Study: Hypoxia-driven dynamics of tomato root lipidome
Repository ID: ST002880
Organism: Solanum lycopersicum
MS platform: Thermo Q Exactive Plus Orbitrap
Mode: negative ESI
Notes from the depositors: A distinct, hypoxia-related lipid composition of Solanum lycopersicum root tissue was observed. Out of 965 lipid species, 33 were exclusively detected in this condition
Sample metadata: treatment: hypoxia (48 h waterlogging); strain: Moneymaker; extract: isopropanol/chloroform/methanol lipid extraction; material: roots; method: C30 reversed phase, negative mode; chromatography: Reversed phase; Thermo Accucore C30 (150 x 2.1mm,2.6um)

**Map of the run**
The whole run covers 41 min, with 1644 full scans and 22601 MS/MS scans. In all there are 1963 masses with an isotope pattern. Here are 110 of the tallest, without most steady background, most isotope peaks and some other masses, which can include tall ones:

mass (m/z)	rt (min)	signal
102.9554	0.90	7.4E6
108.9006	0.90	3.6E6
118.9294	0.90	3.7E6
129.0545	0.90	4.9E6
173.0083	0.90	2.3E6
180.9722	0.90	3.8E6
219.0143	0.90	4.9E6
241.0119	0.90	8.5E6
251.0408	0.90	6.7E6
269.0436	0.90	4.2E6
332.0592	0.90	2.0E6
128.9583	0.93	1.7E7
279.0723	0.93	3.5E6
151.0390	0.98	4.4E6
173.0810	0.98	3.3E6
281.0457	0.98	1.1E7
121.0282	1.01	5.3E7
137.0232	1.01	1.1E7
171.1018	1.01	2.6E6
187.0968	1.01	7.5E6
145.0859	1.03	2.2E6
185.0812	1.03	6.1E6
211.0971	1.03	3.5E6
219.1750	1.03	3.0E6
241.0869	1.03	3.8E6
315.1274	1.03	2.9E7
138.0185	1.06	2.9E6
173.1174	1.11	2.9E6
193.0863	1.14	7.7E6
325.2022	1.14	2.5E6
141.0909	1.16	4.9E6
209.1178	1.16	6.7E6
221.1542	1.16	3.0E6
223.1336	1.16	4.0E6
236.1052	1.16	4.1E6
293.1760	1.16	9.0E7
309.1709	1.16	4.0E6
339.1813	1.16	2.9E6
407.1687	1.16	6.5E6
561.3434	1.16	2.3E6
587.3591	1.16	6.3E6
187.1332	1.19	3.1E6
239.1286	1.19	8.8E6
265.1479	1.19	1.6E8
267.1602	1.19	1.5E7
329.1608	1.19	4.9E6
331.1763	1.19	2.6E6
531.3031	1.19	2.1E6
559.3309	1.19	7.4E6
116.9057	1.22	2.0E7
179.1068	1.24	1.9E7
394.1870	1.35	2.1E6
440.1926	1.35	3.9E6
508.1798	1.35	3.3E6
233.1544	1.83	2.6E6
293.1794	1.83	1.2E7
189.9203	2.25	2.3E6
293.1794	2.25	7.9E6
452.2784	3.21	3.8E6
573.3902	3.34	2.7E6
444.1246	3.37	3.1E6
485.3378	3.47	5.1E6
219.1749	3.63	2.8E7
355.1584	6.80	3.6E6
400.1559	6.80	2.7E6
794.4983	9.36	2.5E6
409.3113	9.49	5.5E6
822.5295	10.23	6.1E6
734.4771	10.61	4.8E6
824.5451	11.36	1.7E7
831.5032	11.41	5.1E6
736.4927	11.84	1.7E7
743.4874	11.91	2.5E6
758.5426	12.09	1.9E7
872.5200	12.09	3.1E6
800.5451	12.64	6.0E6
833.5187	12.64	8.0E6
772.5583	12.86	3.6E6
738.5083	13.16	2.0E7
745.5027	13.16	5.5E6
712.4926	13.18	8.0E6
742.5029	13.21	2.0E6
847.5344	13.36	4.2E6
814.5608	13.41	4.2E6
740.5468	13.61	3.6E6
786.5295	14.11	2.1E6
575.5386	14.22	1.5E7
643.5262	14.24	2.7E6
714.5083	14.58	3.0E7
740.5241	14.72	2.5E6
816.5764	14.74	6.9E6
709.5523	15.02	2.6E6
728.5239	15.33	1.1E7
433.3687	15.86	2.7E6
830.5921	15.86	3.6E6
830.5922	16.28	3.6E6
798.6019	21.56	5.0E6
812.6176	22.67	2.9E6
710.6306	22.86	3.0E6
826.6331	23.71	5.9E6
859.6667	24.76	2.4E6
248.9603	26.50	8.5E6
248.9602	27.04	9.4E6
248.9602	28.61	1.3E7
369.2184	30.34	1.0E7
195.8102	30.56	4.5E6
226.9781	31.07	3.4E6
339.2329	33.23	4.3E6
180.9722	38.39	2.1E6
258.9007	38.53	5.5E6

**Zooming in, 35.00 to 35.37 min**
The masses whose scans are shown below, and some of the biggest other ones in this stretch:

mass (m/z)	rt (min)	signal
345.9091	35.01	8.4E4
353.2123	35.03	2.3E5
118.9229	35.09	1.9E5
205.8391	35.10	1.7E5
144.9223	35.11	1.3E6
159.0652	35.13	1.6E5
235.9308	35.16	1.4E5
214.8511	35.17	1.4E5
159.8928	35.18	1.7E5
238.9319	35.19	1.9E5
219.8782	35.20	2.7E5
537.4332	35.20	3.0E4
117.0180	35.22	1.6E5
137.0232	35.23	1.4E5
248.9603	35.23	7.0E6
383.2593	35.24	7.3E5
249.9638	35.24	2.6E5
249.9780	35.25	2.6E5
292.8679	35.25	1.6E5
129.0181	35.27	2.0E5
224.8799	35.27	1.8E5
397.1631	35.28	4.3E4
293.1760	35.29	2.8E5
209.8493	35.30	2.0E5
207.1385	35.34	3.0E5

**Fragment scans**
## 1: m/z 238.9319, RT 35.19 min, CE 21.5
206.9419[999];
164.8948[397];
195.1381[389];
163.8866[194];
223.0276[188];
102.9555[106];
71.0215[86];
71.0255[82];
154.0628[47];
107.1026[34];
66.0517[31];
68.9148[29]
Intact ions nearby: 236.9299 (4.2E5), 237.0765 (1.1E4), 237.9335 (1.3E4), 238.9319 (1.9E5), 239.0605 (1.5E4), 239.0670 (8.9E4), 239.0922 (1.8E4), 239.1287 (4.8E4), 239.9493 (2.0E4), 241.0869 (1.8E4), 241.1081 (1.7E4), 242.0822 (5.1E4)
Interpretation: Likely inorganic or metal-containing ion. Confidence 0.80.

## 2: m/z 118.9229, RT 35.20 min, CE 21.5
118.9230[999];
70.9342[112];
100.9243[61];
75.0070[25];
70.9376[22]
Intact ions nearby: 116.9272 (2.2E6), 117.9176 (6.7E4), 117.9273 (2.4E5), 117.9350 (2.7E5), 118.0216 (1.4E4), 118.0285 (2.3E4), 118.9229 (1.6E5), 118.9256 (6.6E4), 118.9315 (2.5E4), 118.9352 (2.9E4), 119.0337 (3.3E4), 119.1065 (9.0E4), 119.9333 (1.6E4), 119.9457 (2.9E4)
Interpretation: Likely inorganic or metal-containing ion. Confidence 0.80. The spectrum may be mixed.

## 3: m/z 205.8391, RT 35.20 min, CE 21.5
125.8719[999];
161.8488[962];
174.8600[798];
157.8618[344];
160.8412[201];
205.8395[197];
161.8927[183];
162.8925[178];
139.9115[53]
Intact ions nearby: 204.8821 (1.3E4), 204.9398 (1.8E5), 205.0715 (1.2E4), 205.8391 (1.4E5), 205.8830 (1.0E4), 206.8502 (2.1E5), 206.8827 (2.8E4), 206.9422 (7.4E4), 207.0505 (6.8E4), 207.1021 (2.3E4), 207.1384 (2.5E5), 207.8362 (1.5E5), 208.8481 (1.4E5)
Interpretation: Likely inorganic or metal-containing ion. Confidence 0.80.

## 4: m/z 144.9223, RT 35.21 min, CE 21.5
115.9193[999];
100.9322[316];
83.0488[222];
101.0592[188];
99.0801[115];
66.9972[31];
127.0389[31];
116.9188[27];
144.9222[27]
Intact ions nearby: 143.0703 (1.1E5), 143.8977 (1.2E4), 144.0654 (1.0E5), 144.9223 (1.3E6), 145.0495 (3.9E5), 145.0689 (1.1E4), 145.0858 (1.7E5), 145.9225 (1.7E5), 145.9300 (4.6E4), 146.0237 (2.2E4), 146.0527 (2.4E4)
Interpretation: Likely inorganic or metal-containing ion. Confidence 0.80.

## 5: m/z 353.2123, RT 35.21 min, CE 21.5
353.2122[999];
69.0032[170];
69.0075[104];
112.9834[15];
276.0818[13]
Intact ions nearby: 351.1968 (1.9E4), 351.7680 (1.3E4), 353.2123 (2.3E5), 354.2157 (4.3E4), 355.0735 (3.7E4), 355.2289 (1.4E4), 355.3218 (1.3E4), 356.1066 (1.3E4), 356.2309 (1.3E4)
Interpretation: Best ion formula, uncertain: C23H29O3-. A better scan would help confirm this.

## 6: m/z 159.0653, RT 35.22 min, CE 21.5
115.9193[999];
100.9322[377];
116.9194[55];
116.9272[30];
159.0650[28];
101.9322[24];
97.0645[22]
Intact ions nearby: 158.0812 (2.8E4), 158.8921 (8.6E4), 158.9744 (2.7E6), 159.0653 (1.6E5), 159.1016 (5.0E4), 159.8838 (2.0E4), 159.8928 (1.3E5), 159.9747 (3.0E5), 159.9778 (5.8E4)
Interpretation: Likely inorganic or metal-containing ion. Confidence 0.80. The spectrum may be mixed.

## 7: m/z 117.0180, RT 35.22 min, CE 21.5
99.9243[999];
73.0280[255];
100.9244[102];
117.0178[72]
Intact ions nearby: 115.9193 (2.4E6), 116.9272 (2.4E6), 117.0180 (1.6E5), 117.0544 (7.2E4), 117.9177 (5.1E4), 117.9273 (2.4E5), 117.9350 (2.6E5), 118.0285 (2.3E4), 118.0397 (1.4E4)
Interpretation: Likely inorganic or metal-containing ion. Confidence 0.80. The spectrum may be mixed.

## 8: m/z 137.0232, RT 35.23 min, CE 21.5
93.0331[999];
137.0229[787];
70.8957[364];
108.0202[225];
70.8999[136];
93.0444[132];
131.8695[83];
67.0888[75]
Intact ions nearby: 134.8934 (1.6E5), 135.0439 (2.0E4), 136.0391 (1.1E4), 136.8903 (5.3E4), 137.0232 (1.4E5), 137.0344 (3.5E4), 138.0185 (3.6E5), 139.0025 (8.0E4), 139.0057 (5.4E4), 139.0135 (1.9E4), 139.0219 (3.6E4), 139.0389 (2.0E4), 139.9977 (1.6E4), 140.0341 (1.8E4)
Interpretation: Precursor loses CO2 to 93.0331. No formula scored well. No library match.

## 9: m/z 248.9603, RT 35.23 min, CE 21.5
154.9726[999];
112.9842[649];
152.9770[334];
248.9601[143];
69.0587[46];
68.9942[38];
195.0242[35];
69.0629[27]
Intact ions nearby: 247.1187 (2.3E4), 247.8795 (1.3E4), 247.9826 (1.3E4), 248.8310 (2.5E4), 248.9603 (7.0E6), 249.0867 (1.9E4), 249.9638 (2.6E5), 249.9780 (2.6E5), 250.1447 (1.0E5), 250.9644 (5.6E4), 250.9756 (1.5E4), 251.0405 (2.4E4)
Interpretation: Likely inorganic or metal-containing ion. Confidence 0.80.

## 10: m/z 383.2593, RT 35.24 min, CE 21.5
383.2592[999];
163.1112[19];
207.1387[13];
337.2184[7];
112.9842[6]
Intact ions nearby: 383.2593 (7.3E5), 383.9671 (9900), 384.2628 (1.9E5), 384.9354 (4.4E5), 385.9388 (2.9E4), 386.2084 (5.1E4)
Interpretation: Ion C25H35O3-, likely [M-H]- of C25H36O3; structure open.

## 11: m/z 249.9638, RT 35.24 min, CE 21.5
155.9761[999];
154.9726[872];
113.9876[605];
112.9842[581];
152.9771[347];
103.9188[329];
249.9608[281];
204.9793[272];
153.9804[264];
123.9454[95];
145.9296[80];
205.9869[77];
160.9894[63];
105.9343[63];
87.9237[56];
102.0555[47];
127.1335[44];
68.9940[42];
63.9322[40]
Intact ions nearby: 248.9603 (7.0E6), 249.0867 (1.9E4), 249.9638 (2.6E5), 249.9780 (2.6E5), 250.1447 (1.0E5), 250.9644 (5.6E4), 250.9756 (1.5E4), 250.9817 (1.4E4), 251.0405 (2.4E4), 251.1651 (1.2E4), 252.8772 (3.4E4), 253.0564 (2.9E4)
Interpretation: Likely inorganic or metal-containing ion. Confidence 0.80. The spectrum may be mixed.

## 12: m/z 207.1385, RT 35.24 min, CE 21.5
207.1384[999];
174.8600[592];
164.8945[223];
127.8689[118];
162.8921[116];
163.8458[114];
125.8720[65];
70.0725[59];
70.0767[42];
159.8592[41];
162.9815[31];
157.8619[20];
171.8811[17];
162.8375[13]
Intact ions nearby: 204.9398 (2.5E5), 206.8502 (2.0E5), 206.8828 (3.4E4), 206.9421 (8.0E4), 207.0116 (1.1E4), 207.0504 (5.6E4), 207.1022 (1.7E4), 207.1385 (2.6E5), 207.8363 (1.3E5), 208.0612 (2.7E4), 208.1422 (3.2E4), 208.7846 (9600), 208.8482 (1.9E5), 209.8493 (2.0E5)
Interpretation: The ion is C13H19O2-. May be an in-source fragment. The spectrum may be mixed.

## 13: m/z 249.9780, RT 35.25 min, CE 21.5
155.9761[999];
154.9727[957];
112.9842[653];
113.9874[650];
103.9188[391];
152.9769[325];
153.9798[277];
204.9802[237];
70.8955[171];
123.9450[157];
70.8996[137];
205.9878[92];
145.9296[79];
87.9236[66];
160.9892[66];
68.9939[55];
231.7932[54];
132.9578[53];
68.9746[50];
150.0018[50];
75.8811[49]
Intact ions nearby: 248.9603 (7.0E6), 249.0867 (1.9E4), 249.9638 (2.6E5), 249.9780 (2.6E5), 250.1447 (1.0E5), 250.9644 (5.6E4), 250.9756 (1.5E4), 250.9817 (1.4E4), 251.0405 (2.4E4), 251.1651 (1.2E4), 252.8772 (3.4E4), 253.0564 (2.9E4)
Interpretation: Likely inorganic or metal-containing ion. Confidence 0.80. The spectrum may be mixed.

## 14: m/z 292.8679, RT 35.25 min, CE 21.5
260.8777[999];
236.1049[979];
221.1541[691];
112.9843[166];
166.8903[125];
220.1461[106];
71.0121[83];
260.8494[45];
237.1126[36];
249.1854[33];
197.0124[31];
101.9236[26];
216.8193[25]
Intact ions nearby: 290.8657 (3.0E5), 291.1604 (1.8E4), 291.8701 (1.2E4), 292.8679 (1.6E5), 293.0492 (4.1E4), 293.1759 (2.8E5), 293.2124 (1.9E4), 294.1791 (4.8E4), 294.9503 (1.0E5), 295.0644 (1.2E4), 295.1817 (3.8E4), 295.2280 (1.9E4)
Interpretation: Likely inorganic or metal-containing ion. Confidence 0.80. The spectrum may be mixed.

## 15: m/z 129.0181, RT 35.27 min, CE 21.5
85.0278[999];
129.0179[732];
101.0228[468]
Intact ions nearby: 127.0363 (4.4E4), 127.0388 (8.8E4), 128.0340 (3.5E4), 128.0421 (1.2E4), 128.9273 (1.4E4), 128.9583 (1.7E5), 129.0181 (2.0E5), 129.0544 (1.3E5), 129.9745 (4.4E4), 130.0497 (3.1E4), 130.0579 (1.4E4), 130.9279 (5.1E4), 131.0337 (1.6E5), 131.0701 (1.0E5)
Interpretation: Ion C5H5O4-, likely [M-H]- of C5H6O4; structure open. The spectrum may be mixed.

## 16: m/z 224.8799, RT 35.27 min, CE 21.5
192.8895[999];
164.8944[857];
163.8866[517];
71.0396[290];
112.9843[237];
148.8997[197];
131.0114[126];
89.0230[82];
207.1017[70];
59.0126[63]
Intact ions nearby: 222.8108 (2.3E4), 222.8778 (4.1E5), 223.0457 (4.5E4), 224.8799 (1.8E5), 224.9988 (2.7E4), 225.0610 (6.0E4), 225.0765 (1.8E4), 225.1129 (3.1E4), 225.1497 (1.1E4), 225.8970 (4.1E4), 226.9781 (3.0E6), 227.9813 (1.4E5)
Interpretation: Likely inorganic or metal-containing ion. Confidence 0.80.

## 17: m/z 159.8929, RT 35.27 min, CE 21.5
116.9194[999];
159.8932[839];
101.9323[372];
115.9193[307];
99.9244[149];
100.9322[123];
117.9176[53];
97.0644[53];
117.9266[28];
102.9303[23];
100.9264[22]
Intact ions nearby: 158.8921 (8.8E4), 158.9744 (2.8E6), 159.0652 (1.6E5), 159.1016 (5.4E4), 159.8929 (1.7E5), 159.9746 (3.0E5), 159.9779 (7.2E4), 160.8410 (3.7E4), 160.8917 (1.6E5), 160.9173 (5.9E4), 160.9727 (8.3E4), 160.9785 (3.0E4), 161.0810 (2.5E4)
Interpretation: Likely inorganic or metal-containing ion. Confidence 0.80. The spectrum may be mixed.

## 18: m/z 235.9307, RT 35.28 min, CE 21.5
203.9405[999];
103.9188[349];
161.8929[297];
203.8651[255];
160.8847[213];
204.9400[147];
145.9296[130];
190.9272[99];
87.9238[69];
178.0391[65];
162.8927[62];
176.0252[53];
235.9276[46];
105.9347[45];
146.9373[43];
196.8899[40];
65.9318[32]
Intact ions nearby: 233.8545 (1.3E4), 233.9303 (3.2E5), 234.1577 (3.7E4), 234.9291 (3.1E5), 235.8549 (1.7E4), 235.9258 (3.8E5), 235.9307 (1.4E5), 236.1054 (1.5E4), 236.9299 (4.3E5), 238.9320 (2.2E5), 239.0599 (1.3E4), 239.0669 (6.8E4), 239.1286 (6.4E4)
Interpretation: Likely inorganic or metal-containing ion. Confidence 0.80. The spectrum may be mixed.

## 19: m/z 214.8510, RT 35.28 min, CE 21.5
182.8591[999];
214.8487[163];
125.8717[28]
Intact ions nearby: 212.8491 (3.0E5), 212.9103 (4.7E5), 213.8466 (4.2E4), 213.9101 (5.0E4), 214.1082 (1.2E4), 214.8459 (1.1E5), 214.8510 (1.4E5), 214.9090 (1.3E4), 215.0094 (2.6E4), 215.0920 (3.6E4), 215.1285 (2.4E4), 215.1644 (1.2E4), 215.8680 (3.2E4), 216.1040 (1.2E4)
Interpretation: Likely inorganic or metal-containing ion. Confidence 0.80. The spectrum may be mixed.

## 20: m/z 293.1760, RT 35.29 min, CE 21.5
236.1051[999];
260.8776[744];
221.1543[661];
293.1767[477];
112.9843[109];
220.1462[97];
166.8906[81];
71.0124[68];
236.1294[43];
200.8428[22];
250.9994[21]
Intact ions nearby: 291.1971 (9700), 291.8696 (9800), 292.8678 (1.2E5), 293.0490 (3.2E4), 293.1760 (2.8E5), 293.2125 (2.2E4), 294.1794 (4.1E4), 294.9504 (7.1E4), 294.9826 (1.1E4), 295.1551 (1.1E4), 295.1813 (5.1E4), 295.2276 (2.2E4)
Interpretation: Ion C17H25O4-, likely [M-H]- of C17H26O4; structure open. A better scan would help confirm this. Confidence 0.86.
Fragment ions: 221.1543 C14H21O2- (loss of C3H4O2); 236.1051 C13H16O4-•; 293.1767 C17H25O4- (precursor)

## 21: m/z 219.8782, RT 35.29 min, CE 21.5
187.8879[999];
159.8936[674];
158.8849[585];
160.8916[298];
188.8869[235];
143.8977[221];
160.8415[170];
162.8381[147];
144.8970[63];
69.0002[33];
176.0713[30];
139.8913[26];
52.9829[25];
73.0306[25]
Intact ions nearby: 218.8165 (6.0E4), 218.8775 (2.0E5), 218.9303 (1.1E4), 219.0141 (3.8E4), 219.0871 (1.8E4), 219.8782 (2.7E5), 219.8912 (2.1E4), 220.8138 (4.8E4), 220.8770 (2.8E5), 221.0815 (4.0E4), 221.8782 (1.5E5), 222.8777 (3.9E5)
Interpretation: Likely inorganic or metal-containing ion. Confidence 0.80.

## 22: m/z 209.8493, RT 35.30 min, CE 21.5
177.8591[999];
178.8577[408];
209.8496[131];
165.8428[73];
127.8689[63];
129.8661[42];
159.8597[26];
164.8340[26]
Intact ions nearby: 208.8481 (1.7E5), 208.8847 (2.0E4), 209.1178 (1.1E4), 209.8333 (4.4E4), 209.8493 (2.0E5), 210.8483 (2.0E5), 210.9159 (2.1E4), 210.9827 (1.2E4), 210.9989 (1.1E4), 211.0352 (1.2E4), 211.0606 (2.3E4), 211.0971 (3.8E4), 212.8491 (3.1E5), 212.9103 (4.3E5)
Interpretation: Likely inorganic or metal-containing ion. Confidence 0.80.

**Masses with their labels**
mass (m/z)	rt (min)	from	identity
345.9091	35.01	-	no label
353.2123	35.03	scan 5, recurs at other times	tentatively C23H29O3- (perhaps background, or a peak's tail)
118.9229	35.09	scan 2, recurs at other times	probably an inorganic or metal-containing ion (perhaps background, or a peak's tail)
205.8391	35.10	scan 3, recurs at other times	probably an inorganic or metal-containing ion (perhaps background, or a peak's tail)
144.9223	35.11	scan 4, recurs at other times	probably an inorganic or metal-containing ion (perhaps background, or a peak's tail)
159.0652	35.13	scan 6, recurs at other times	probably an inorganic or metal-containing ion (perhaps background, or a peak's tail)
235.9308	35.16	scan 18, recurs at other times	probably an inorganic or metal-containing ion (perhaps background, or a peak's tail)
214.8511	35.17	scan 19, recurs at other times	probably an inorganic or metal-containing ion (perhaps background, or a peak's tail)
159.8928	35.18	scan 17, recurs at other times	probably an inorganic or metal-containing ion (perhaps background, or a peak's tail)
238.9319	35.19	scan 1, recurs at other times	probably an inorganic or metal-containing ion (perhaps background, or a peak's tail)
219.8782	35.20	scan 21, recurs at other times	probably an inorganic or metal-containing ion (perhaps background, or a peak's tail)
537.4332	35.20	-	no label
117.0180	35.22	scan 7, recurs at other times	probably an inorganic or metal-containing ion (perhaps background, or a peak's tail)
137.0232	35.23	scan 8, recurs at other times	no label (perhaps background, or a peak's tail)
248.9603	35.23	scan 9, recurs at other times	probably an inorganic or metal-containing ion (perhaps background, or a peak's tail)
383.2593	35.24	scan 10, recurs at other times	probably C25H36O3 [M-H]- (perhaps background, or a peak's tail)
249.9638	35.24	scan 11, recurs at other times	probably an inorganic or metal-containing ion (perhaps background, or a peak's tail)
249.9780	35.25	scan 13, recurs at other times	probably an inorganic or metal-containing ion (perhaps background, or a peak's tail)
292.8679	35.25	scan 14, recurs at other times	probably an inorganic or metal-containing ion (perhaps background, or a peak's tail)
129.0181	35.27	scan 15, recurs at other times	probably C5H6O4 [M-H]- (the spectrum may be mixed) (perhaps background, or a peak's tail)
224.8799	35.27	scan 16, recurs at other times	probably an inorganic or metal-containing ion (perhaps background, or a peak's tail)
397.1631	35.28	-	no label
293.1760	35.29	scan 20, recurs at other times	probably C17H26O4 [M-H]- (perhaps background, or a peak's tail)
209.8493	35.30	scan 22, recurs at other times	probably an inorganic or metal-containing ion (perhaps background, or a peak's tail)
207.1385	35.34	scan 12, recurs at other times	probably C13H19O2- (the spectrum may be mixed) (perhaps background, or a peak's tail)